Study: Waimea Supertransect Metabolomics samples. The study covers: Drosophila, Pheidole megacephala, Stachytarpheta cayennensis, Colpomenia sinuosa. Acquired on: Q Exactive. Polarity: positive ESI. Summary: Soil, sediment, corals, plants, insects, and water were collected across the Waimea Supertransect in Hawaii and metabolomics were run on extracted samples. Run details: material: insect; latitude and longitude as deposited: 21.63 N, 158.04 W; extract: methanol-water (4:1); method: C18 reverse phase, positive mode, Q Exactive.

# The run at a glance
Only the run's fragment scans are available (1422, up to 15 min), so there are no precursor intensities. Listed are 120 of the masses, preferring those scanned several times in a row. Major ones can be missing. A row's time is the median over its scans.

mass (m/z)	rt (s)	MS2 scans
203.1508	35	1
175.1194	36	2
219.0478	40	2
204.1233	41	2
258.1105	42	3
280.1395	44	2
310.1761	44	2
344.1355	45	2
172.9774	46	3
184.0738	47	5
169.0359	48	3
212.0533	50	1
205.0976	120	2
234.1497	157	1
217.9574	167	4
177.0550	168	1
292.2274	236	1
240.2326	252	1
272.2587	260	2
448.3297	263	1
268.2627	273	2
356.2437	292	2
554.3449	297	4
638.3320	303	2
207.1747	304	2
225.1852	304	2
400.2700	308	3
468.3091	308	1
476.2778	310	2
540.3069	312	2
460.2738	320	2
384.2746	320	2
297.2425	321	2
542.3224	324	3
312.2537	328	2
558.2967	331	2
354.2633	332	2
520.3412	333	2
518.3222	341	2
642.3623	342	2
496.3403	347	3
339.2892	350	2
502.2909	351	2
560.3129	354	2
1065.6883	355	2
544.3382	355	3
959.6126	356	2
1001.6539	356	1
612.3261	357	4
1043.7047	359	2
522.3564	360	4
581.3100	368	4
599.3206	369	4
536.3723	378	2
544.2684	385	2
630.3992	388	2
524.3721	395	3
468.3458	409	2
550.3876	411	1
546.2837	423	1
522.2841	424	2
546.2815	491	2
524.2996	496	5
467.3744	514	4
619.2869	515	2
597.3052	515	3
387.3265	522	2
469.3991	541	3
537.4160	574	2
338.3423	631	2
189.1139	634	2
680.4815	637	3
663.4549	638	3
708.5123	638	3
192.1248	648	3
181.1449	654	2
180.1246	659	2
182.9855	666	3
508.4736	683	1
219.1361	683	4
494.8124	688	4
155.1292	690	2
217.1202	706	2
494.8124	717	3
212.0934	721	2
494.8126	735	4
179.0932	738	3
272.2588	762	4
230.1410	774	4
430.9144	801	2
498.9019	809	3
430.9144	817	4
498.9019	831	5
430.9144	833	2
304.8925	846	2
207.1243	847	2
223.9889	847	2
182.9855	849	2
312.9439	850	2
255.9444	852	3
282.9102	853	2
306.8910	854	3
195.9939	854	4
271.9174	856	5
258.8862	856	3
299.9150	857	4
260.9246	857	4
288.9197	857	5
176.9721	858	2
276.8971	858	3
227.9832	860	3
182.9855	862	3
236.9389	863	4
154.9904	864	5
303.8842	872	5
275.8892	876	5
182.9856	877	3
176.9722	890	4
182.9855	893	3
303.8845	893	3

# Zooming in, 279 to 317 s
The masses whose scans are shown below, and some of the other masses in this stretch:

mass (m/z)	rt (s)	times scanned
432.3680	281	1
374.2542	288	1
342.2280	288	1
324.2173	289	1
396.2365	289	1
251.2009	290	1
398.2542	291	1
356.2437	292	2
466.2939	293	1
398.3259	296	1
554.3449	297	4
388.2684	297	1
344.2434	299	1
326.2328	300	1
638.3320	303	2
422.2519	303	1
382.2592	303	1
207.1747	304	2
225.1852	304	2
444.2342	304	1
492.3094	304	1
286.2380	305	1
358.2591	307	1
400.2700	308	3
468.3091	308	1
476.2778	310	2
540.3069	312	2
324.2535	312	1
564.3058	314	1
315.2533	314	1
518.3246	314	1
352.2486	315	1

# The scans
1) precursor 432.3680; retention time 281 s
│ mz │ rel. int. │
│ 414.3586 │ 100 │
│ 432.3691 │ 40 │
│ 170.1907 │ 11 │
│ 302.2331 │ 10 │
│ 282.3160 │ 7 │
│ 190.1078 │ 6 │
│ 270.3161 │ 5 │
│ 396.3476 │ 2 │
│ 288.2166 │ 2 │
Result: Ion C24H50NO5+, likely [M+H]+ of C24H49NO5; structure open. Estimated probability 0.97. Class: Organooxygen compounds.
Peak formulas, by exact mass:
- 432.3691 C24H50NO5+ precursor
- 414.3586 C24H48NO4+
- 302.2331 C16H32NO4+
- 282.3160 C19H40N+
- 270.3161 C18H40N+
- 190.1078 C8H16NO4+
- 170.1907 C11H24N+

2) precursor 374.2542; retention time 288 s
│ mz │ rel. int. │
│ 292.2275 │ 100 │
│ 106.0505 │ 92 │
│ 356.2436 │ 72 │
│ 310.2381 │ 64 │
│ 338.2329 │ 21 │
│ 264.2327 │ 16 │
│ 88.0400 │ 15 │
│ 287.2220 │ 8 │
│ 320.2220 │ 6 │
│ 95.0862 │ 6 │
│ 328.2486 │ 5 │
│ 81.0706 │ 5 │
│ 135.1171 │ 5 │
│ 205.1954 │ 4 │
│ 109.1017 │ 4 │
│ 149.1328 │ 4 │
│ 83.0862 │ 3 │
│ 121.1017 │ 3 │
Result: Ion C19H36NO6+, likely [M+H]+ of C19H35NO6; structure open. Estimated probability 0.99.
Peak formulas, by exact mass:
- 356.2436 C19H34NO5+
- 310.2381 C18H32NO3+
- 292.2275 C18H30NO2+
- 264.2327 C17H30NO+
- 205.1954 C15H25+
- 135.1171 C10H15+
- 106.0505 C3H8NO3+
- 95.0862 C7H11+
- 88.0400 C3H6NO2+
- 81.0706 C6H9+
Candidates for C19H35NO6 [M+H]+, with the chance of each:
- 0.20 O=C(O)CCCCCCCCCCCCCCC(=O)NC(CO)C(=O)O (in silico)
- 0.80 not listed

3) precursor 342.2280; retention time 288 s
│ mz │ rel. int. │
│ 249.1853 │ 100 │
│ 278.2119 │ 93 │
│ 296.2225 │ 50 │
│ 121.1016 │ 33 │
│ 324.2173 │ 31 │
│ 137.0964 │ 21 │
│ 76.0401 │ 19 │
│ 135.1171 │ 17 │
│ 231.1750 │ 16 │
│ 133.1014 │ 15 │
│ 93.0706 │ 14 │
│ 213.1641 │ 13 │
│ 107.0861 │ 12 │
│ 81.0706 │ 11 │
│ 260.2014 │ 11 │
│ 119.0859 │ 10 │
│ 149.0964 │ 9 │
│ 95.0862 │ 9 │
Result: Ion C18H32NO5+, likely [M+H]+ of C18H31NO5; structure open. Estimated probability 0.90.
Peak formulas, by exact mass:
- 296.2225 C17H30NO3+
- 278.2119 C17H28NO2+
- 260.2014 C17H26NO+
- 249.1853 C16H25O2+
- 231.1750 C16H23O+
- 213.1641 C16H21+
- 149.0964 C10H13O+
- 137.0964 C9H13O+
- 135.1171 C10H15+
- 133.1014 C10H13+
- 121.1016 C9H13+
- 119.0859 C9H11+
- 107.0861 C8H11+
- 95.0862 C7H11+
- 93.0706 C7H9+
- 81.0706 C6H9+
- 76.0401 C2H6NO2+

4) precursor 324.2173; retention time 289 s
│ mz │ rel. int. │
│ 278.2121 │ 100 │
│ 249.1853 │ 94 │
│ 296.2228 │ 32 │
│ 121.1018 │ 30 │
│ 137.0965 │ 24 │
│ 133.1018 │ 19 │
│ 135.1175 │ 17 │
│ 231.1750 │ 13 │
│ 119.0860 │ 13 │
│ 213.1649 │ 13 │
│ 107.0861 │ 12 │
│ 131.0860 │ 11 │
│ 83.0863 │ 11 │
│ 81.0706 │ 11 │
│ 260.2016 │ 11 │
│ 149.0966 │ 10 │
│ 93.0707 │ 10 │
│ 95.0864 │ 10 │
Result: Comes out with scan 3, and together they fit one molecule, C18H31NO5, as [M+H]+ there and [M+H-H2O]+ here. The ion is then C18H30NO4+.
Peak formulas, by exact mass:
- 296.2228 C17H30NO3+
- 278.2121 C17H28NO2+
- 260.2016 C17H26NO+
- 249.1853 C16H25O2+
- 231.1750 C16H23O+
- 213.1649 C16H21+
- 149.0966 C10H13O+
- 137.0965 C9H13O+
- 135.1175 C10H15+
- 133.1018 C10H13+
- 131.0860 C10H11+
- 121.1018 C9H13+
- 119.0860 C9H11+
- 107.0861 C8H11+
- 95.0864 C7H11+
- 93.0707 C7H9+
- 83.0863 C6H11+
- 81.0706 C6H9+

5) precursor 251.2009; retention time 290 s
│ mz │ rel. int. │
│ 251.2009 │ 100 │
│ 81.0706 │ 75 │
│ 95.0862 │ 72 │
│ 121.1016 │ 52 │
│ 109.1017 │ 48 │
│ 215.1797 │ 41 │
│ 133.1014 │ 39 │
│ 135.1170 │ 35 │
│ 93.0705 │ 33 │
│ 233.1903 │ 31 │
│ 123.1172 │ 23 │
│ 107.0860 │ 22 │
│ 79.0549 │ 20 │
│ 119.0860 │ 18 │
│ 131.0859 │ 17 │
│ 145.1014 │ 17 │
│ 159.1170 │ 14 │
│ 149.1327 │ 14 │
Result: Ion formula C16H27O2+; adduct and structure open. Estimated probability 1.00.
Peak formulas, by exact mass:
- 251.2009 C16H27O2+ precursor
- 233.1903 C16H25O+
- 215.1797 C16H23+
- 149.1327 C11H17+
- 135.1170 C10H15+
- 133.1014 C10H13+
- 131.0859 C10H11+
- 123.1172 C9H15+
- 121.1016 C9H13+
- 119.0860 C9H11+
- 109.1017 C8H13+
- 107.0860 C8H11+
- 95.0862 C7H11+
- 93.0705 C7H9+
- 81.0706 C6H9+
- 79.0549 C6H7+

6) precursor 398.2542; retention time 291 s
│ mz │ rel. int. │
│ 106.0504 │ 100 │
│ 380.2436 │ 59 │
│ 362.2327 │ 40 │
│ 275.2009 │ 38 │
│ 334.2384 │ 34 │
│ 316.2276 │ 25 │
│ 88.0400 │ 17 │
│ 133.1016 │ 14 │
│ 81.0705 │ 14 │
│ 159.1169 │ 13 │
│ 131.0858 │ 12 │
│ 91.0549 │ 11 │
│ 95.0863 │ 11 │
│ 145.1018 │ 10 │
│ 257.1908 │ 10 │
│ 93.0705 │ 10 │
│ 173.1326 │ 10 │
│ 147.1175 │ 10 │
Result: Ion C21H36NO6+, likely [M+H]+ of C21H35NO6; structure open. Estimated probability 0.76.
Peak formulas, by exact mass:
- 334.2384 C20H32NO3+
- 316.2276 C20H30NO2+
- 275.2009 C18H27O2+
- 257.1908 C18H25O+
- 173.1326 C13H17+
- 159.1169 C12H15+
- 147.1175 C11H15+
- 145.1018 C11H13+
- 133.1016 C10H13+
- 131.0858 C10H11+
- 106.0504 C3H8NO3+
- 95.0863 C7H11+
- 93.0705 C7H9+
- 91.0549 C7H7+
- 88.0400 C3H6NO2+
- 81.0705 C6H9+
Candidates for C21H35NO6 [M+H]+, with the chance of each:
- 0.08 CCCCCC(O)C=CC1CCC(=O)C1CCCCC(=O)NC(CO)C(=O)O (in silico)
- 0.92 not listed

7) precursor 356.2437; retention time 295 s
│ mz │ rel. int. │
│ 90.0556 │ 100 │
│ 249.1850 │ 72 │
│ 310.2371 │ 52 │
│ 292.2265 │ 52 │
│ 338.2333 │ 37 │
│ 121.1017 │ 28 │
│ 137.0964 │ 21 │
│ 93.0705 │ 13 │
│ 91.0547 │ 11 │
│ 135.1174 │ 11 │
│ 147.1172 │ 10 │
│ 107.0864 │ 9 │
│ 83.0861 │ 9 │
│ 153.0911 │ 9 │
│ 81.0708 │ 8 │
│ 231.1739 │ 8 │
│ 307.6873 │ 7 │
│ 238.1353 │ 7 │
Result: Comes out with scan 2, and the two masses fit one molecule, C19H35NO6, as [M+H]+ there and [M+H-H2O]+ here. That would make the ion C19H34NO5+.
Peak formulas, by exact mass:
- 338.2333 C19H32NO4+
- 153.0911 C9H13O2+
- 147.1172 C11H15+
- 137.0964 C9H13O+
- 135.1174 C10H15+
- 121.1017 C9H13+
- 107.0864 C8H11+
- 93.0705 C7H9+
- 91.0547 C7H7+
- 90.0556 C3H8NO2+
- 83.0861 C6H11+
- 81.0708 C6H9+

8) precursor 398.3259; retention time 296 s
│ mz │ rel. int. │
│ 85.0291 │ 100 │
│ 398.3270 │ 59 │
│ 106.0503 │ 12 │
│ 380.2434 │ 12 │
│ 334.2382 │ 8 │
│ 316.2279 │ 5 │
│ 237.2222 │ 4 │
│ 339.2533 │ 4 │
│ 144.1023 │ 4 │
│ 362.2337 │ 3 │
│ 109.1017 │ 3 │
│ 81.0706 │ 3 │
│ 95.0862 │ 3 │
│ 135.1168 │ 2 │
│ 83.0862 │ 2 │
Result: acylcarnitine; CAR 16:1; C23H43NO4; [M+H]+.
Peak formulas, by exact mass:
- 398.3270 C23H44NO4+ precursor
- 106.0503 C3H8NO3+
- 85.0291 C4H5O2+

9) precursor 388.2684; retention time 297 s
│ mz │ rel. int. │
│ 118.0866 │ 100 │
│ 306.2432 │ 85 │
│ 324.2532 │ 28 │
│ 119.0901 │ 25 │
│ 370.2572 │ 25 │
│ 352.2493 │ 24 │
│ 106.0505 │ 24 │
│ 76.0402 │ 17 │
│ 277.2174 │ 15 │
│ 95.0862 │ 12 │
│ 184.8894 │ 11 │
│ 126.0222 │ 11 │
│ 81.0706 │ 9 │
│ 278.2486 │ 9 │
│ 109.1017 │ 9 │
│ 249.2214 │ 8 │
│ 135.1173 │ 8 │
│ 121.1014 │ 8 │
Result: Mass differences fit 2 H2O to 352.2493, CH2O2 + H2O to 324.2532. Ranked ion formulas (unconfirmed): C20H38NO6+, score 0.76. The first would be C20H37NO6 as [M+H]+. If C20H38NO6+: fragment formulas: 352.2493 C20H34NO4+, 306.2432 C19H32NO2+, 278.2486 C18H32NO+, 277.2174 C18H29O2+, 135.1173 C10H15+, 121.1014 C9H13+, 118.0866 C5H12NO2+, 109.1017 C8H13+, 106.0505 C3H8NO3+, 95.0862 C7H11+, 81.0706 C6H9+, 76.0402 C2H6NO2+. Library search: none.

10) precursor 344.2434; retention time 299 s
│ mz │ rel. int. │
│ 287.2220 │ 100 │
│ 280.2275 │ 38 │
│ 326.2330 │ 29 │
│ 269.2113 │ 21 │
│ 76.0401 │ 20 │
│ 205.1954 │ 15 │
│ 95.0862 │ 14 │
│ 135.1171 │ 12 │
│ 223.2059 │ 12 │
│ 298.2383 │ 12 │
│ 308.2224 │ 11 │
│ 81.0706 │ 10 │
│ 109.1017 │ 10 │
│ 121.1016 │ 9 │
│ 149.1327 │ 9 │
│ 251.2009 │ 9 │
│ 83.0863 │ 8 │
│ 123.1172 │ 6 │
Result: Ion C18H34NO5+, likely [M+H]+ of C18H33NO5; structure open. Estimated probability 1.00. Class: Carboxylic acids and derivatives.
Peak formulas, by exact mass:
- 326.2330 C18H32NO4+
- 308.2224 C18H30NO3+
- 298.2383 C17H32NO3+
- 287.2220 C16H31O4+
- 280.2275 C17H30NO2+
- 251.2009 C16H27O2+
- 223.2059 C15H27O+
- 205.1954 C15H25+
- 149.1327 C11H17+
- 135.1171 C10H15+
- 123.1172 C9H15+
- 121.1016 C9H13+
- 109.1017 C8H13+
- 95.0862 C7H11+
- 83.0863 C6H11+
- 81.0706 C6H9+
- 76.0401 C2H6NO2+
Candidates for C18H33NO5 [M+H]+, with the chance of each:
- 0.22 16-(carboxymethylamino)-16-oxohexadecanoic acid, O=C(O)CCCCCCCCCCCCCCC(=O)NCC(=O)O (in silico)
- 0.78 not listed

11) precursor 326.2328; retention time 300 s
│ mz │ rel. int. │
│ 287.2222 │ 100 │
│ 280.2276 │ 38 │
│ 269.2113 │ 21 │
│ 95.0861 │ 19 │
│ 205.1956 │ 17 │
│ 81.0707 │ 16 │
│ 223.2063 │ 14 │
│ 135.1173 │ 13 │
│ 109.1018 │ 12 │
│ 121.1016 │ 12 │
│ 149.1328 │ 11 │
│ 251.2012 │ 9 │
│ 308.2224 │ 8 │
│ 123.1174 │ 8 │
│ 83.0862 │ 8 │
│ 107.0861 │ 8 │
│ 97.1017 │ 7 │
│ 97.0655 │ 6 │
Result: Elutes with scan 10, and together they fit one molecule, C18H33NO5, as [M+H]+ there and [M+H-H2O]+ here. So this ion is probably C18H32NO4+.
Peak formulas, by exact mass:
- 287.2222 C16H31O4+
- 280.2276 C17H30NO2+
- 251.2012 C16H27O2+
- 223.2063 C15H27O+
- 205.1956 C15H25+
- 149.1328 C11H17+
- 135.1173 C10H15+
- 123.1174 C9H15+
- 121.1016 C9H13+
- 109.1018 C8H13+
- 107.0861 C8H11+
- 97.1017 C7H13+
- 97.0655 C6H9O+
- 95.0861 C7H11+
- 83.0862 C6H11+
- 81.0707 C6H9+

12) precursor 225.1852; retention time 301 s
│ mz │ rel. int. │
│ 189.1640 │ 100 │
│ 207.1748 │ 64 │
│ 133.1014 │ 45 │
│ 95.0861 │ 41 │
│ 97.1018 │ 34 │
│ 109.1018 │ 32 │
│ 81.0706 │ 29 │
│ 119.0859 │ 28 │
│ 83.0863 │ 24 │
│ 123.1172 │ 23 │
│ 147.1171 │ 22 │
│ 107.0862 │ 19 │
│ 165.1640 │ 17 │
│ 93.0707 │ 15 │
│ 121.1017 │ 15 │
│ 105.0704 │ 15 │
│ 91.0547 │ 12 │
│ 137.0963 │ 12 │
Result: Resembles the [M+H-H2O]+ spectrum of 12-Hydroxy lauric acid (O=C(O)CCCCCCCCCCCO, m/z 199.1693); the precursor differs by +C2H2. That gives C14H25O2+. Suggests C2H2 more (two carbons and a double bond). The scaffold is a hypothesis.
Peak formulas, by exact mass:
- 207.1748 C14H23O+
- 189.1640 C14H21+
- 165.1640 C12H21+
- 147.1171 C11H15+
- 137.0963 C9H13O+
- 123.1172 C9H15+
- 121.1017 C9H13+
- 119.0859 C9H11+
- 109.1018 C8H13+
- 107.0862 C8H11+
- 105.0704 C8H9+
- 97.1018 C7H13+
- 95.0861 C7H11+
- 93.0707 C7H9+
- 91.0547 C7H7+
- 83.0863 C6H11+
- 81.0706 C6H9+

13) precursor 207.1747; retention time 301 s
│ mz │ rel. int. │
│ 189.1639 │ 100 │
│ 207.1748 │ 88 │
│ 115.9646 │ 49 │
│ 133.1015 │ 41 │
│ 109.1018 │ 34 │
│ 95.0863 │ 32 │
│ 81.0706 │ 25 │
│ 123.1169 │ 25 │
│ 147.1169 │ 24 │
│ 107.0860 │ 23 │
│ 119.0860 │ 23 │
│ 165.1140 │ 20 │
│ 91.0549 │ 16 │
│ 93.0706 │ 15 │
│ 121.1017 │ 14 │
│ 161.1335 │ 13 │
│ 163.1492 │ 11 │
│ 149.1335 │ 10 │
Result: Ion formula C14H23O+; adduct and structure open. Estimated probability 1.00.
Peak formulas, by exact mass:
- 207.1748 C14H23O+ precursor
- 189.1639 C14H21+
- 163.1492 C12H19+
- 161.1335 C12H17+
- 149.1335 C11H17+
- 147.1169 C11H15+
- 133.1015 C10H13+
- 123.1169 C9H15+
- 121.1017 C9H13+
- 119.0860 C9H11+
- 109.1018 C8H13+
- 107.0860 C8H11+
- 95.0863 C7H11+
- 93.0706 C7H9+
- 91.0549 C7H7+
- 81.0706 C6H9+

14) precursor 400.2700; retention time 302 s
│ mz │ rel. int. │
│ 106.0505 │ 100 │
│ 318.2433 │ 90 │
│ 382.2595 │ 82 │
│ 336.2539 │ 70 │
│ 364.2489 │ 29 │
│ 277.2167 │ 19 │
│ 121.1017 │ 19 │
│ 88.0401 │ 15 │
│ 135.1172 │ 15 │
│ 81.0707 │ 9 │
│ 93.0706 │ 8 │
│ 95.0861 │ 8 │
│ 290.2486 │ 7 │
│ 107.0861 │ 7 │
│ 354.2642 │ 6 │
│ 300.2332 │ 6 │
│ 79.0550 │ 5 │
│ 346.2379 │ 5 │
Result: Ion C21H38NO6+, likely [M+H]+ of C21H37NO6; structure open. Estimated probability 0.93.
Peak formulas, by exact mass:
- 382.2595 C21H36NO5+
- 364.2489 C21H34NO4+
- 336.2539 C20H34NO3+
- 318.2433 C20H32NO2+
- 300.2332 C20H30NO+
- 290.2486 C19H32NO+
- 277.2167 C18H29O2+
- 135.1172 C10H15+
- 121.1017 C9H13+
- 107.0861 C8H11+
- 106.0505 C3H8NO3+
- 95.0861 C7H11+
- 93.0706 C7H9+
- 88.0401 C3H6NO2+
- 81.0707 C6H9+
- 79.0550 C6H7+

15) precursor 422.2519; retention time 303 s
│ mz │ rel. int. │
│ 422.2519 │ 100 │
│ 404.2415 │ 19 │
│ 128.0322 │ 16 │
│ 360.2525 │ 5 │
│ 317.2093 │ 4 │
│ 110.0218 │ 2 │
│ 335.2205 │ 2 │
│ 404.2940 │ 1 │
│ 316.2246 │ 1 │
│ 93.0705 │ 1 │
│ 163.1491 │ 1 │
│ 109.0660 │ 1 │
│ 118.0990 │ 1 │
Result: Elutes with scan 14, and together they fit one molecule, C21H37NO6, as [M+H]+ there and [M+Na]+ here. That would make the ion C21H37NNaO6+.
Peak formulas, by exact mass:
- 422.2519 C21H37NNaO6+ precursor
- 404.2415 C21H35NNaO5+
- 360.2525 C20H35NNaO3+
- 335.2205 C18H32NaO4+
- 317.2093 C18H30NaO3+
- 128.0322 C3H7NNaO3+
- 110.0218 C3H5NNaO2+

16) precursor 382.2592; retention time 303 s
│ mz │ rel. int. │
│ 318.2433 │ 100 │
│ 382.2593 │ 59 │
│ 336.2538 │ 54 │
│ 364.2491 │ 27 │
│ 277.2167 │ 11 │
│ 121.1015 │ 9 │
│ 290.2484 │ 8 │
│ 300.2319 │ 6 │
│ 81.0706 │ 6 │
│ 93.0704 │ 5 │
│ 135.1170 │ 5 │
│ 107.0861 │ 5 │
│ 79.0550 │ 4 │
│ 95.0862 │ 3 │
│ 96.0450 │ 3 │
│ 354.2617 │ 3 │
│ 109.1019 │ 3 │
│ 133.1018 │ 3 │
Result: Comes out with scan 14, and together they fit one molecule, C21H37NO6, as [M+H]+ there and [M+H-H2O]+ here. That would make the ion C21H36NO5+.
Peak formulas, by exact mass:
- 382.2593 C21H36NO5+ precursor
- 364.2491 C21H34NO4+
- 336.2538 C20H34NO3+
- 318.2433 C20H32NO2+
- 290.2484 C19H32NO+
- 277.2167 C18H29O2+
- 135.1170 C10H15+
- 121.1015 C9H13+
- 107.0861 C8H11+
- 93.0704 C7H9+
- 81.0706 C6H9+

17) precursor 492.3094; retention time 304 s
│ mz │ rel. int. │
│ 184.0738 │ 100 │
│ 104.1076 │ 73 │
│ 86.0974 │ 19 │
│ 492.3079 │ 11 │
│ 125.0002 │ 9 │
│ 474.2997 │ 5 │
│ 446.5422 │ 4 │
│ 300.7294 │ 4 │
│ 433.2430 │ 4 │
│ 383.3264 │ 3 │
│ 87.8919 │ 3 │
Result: Lipid: LPC 16:2 (C24H46NO7P, [M+H]+).
Peak formulas, by exact mass:
- 492.3079 C24H47NO7P+ precursor
- 474.2997 C24H45NO6P+
- 184.0738 C5H15NO4P+
- 125.0002 C2H6O4P+
- 104.1076 C5H14NO+
- 86.0974 C5H12N+

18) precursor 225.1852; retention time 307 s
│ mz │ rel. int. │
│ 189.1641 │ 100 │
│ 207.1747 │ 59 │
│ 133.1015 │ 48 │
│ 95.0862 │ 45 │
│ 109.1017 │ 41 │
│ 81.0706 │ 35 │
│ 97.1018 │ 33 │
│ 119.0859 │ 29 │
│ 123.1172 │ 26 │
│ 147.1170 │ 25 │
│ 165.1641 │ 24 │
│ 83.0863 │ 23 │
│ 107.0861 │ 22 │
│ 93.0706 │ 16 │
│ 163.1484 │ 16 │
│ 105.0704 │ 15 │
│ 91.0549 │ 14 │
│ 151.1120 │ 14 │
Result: Level 3: related to the [M+H-H2O]+ ion of 12-Hydroxy lauric acid, O=C(O)CCCCCCCCCCCO, with +C2H2 (+26.0157 Da). That gives C14H25O2+. Reads as C2H2 more (two carbons and a double bond). Treat the relationship as a lead only.
Peak formulas, by exact mass:
- 207.1747 C14H23O+
- 189.1641 C14H21+
- 165.1641 C12H21+
- 163.1484 C12H19+
- 151.1120 C10H15O+
- 147.1170 C11H15+
- 123.1172 C9H15+
- 119.0859 C9H11+
- 109.1017 C8H13+
- 107.0861 C8H11+
- 105.0704 C8H9+
- 97.1018 C7H13+
- 95.0862 C7H11+
- 93.0706 C7H9+
- 91.0549 C7H7+
- 83.0863 C6H11+
- 81.0706 C6H9+

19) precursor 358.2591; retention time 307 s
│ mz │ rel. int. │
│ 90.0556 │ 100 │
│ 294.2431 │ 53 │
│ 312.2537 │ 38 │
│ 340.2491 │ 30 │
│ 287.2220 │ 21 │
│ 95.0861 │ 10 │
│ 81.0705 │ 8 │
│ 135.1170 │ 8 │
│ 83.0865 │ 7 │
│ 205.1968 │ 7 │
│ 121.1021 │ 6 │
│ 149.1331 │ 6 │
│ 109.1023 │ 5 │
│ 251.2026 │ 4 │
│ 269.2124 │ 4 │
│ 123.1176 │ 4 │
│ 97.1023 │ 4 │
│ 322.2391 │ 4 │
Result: Ion C19H36NO5+, likely [M+H]+ of C19H35NO5; structure open. Estimated probability 0.97.
Peak formulas, by exact mass:
- 340.2491 C19H34NO4+
- 312.2537 C18H34NO3+
- 287.2220 C16H31O4+
- 269.2124 C16H29O3+
- 251.2026 C16H27O2+
- 205.1968 C15H25+
- 149.1331 C11H17+
- 135.1170 C10H15+
- 123.1176 C9H15+
- 121.1021 C9H13+
- 109.1023 C8H13+
- 97.1023 C7H13+
- 95.0861 C7H11+
- 90.0556 C3H8NO2+
- 83.0865 C6H11+
- 81.0705 C6H9+
Candidates for C19H35NO5 [M+H]+, with the chance of each:
- 0.22 16-[[(1S)-1-carboxyethyl]amino]-16-oxohexadecanoic acid, CC(NC(=O)CCCCCCCCCCCCCCC(=O)O)C(=O)O (in silico)
- 0.78 not listed

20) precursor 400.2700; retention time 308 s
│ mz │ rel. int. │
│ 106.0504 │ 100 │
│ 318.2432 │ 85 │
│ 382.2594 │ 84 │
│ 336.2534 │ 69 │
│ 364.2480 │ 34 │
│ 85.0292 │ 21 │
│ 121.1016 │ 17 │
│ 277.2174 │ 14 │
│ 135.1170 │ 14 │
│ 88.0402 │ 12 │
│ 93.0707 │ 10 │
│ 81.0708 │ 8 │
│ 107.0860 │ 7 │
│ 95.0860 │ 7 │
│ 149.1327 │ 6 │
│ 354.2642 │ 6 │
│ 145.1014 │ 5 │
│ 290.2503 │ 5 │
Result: Ion C21H38NO6+, likely [M+H]+ of C21H37NO6; structure open. Estimated probability 0.93.
Peak formulas, by exact mass:
- 382.2594 C21H36NO5+
- 318.2432 C20H32NO2+
- 290.2503 C19H32NO+
- 277.2174 C18H29O2+
- 149.1327 C11H17+
- 145.1014 C11H13+
- 135.1170 C10H15+
- 121.1016 C9H13+
- 107.0860 C8H11+
- 106.0504 C3H8NO3+
- 95.0860 C7H11+
- 93.0707 C7H9+
- 88.0402 C3H6NO2+
- 85.0292 C4H5O2+
- 81.0708 C6H9+

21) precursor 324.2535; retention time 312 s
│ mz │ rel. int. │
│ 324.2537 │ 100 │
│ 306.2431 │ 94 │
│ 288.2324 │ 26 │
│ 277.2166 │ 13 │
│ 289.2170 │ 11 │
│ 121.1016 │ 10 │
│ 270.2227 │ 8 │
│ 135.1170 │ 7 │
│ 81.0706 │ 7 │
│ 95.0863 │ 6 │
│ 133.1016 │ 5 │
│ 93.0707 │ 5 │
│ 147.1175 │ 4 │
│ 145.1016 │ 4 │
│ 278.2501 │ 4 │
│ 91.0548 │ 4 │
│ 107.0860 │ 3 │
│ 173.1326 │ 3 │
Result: Ion formula C19H34NO3+; adduct and structure open. Estimated probability 0.98.
Peak formulas, by exact mass:
- 324.2537 C19H34NO3+ precursor
- 306.2431 C19H32NO2+
- 289.2170 C19H29O2+
- 277.2166 C18H29O2+
- 270.2227 C19H28N+
- 135.1170 C10H15+
- 133.1016 C10H13+
- 121.1016 C9H13+
- 95.0863 C7H11+
- 93.0707 C7H9+
- 81.0706 C6H9+

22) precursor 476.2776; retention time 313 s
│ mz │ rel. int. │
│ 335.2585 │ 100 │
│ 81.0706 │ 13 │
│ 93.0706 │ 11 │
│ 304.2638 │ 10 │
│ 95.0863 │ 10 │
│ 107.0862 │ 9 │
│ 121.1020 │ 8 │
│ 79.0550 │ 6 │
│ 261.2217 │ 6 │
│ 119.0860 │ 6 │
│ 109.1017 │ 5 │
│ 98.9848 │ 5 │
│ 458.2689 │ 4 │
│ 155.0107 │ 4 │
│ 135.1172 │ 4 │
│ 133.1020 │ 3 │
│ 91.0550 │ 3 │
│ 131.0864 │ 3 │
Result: [M+H]+ of LPE 18:3, C23H42NO7P (rule-based lipid annotation).
Peak formulas, by exact mass:
- 458.2689 C23H41NO6P+
- 335.2585 C21H35O3+
- 261.2217 C18H29O+
- 155.0107 C3H8O5P+
- 135.1172 C10H15+
- 121.1020 C9H13+
- 119.0860 C9H11+
- 109.1017 C8H13+
- 107.0862 C8H11+
- 98.9848 H4O4P+
- 95.0863 C7H11+
- 93.0706 C7H9+
- 81.0706 C6H9+
- 79.0550 C6H7+

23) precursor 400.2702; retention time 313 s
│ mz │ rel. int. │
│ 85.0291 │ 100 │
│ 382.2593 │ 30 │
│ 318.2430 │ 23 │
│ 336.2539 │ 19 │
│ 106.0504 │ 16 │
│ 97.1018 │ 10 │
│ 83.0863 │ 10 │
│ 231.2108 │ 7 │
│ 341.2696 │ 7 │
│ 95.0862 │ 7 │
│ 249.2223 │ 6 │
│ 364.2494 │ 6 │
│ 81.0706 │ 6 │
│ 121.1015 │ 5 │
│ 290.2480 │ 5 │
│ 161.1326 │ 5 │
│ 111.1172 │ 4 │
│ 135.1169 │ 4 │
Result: acylcarnitine; CAR 14:2;O2; C21H37NO6; [M+H]+.
Peak formulas, by exact mass:
- 382.2593 C21H36NO5+
- 364.2494 C21H34NO4+
- 341.2696 C20H37O4+
- 336.2539 C20H34NO3+
- 249.2223 C17H29O+
- 161.1326 C12H17+
- 135.1169 C10H15+
- 121.1015 C9H13+
- 111.1172 C8H15+
- 106.0504 C3H8NO3+
- 97.1018 C7H13+
- 95.0862 C7H11+
- 85.0291 C4H5O2+
- 83.0863 C6H11+
- 81.0706 C6H9+

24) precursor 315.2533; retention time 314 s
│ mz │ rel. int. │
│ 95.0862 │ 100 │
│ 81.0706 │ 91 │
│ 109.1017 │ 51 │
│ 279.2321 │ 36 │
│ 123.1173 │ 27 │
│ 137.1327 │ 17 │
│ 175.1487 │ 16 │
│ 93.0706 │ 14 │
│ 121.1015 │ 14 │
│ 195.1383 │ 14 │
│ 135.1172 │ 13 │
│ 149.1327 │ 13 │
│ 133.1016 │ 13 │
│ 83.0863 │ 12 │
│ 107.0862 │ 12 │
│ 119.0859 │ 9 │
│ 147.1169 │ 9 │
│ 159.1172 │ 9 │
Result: Ion C18H35O4+, likely [M+H]+ of C18H34O4; structure open. Estimated probability 0.81.
Peak formulas, by exact mass:
- 159.1172 C12H15+
- 149.1327 C11H17+
- 147.1169 C11H15+
- 137.1327 C10H17+
- 135.1172 C10H15+
- 133.1016 C10H13+
- 123.1173 C9H15+
- 121.1015 C9H13+
- 119.0859 C9H11+
- 109.1017 C8H13+
- 107.0862 C8H11+
- 95.0862 C7H11+
- 93.0706 C7H9+
- 83.0863 C6H11+
- 81.0706 C6H9+
Candidates for C18H34O4 [M+H]+, with the chance of each:
- 0.10 18-hydroxy-(9,10)-epoxy-octadecanoate, O=C(O)CCCCCCCC1OC1CCCCCCCCO
- 0.90 not listed

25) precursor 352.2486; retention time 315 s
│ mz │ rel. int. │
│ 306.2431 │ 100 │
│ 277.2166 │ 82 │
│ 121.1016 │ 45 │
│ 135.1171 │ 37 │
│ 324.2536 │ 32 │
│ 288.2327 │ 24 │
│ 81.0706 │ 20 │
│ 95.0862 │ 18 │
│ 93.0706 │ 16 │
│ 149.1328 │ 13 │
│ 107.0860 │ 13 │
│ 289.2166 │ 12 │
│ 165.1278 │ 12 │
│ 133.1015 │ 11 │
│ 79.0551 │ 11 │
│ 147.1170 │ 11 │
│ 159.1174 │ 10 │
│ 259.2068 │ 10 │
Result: Ion formula C20H34NO4+; adduct and structure open. Estimated probability 0.98.
Peak formulas, by exact mass:
- 306.2431 C19H32NO2+
- 289.2166 C19H29O2+
- 288.2327 C19H30NO+
- 277.2166 C18H29O2+
- 259.2068 C18H27O+
- 165.1278 C11H17O+
- 159.1174 C12H15+
- 149.1328 C11H17+
- 147.1170 C11H15+
- 135.1171 C10H15+
- 133.1015 C10H13+
- 121.1016 C9H13+
- 107.0860 C8H11+
- 95.0862 C7H11+
- 93.0706 C7H9+
- 81.0706 C6H9+
- 79.0551 C6H7+

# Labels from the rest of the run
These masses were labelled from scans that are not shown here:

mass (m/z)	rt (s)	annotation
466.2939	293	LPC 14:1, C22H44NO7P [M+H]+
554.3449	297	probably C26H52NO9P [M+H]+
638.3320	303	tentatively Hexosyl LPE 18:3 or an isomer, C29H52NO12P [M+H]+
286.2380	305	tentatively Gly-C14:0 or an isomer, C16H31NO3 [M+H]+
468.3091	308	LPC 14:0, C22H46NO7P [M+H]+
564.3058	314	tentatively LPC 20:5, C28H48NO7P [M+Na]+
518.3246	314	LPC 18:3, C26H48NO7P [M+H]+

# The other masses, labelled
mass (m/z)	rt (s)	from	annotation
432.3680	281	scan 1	probably C24H49NO5 [M+H]+
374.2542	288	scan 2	probably C19H35NO6 [M+H]+
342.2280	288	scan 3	probably C18H31NO5 [M+H]+
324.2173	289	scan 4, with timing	probably [M+H-H2O]+ of the molecule that gives 342.2280 (C18H31NO5)
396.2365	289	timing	probably [M+Na]+ of the molecule that gives 374.2542 (C19H35NO6)
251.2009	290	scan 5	C16H27O2+
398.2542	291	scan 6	probably C21H35NO6 [M+H]+
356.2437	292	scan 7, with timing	probably [M+H-H2O]+ of the molecule that gives 374.2542 (C19H35NO6)
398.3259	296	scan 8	CAR 16:1, C23H43NO4 [M+H]+
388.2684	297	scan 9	unassigned
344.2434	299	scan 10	probably C18H33NO5 [M+H]+
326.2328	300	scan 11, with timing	probably [M+H-H2O]+ of the molecule that gives 344.2434 (C18H33NO5)
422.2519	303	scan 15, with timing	probably [M+Na]+ of the molecule that gives 400.2700 (CAR 14:2;O2)
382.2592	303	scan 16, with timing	probably [M+H-H2O]+ of the molecule that gives 400.2700 (CAR 14:2;O2)
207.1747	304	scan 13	C14H23O+
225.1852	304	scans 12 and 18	C14H25O2+
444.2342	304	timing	probably [M+2Na-H]+ of the molecule that gives 400.2700 (CAR 14:2;O2)
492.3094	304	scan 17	LPC 16:2, C24H46NO7P [M+H]+
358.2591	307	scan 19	probably C19H35NO5 [M+H]+
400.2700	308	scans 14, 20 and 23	CAR 14:2;O2, C21H37NO6 [M+H]+
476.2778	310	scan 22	LPE 18:3, C23H42NO7P [M+H]+
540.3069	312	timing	probably [M+Na]+ of the molecule that gives 518.3246 (LPC 18:3)
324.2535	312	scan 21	C19H34NO3+
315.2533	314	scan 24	probably C18H34O4 [M+H]+
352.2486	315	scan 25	C20H34NO4+

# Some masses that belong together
- At 288 s, 3 masses probably come from one molecule, C19H35NO6: 374.2542 [M+H]+, 396.2365 [M+Na]+ and 356.2437 [M+H-H2O]+.
- At 288 s, 2 masses probably come from one molecule, C18H31NO5: 342.2280 [M+H]+ and 324.2173 [M+H-H2O]+.
- At 299 s, 2 masses probably come from one molecule, C18H33NO5: 344.2434 [M+H]+ and 326.2328 [M+H-H2O]+.
- At 308 s, 4 masses probably come from one molecule, CAR 14:2;O2 (C21H37NO6): 400.2700 [M+H]+, 422.2519 [M+Na]+, 382.2592 [M+H-H2O]+ and 444.2342 [M+2Na-H]+.
- At 314 s, 2 masses probably come from one molecule, LPC 18:3 (C26H48NO7P): 518.3246 [M+H]+ and 540.3069 [M+Na]+.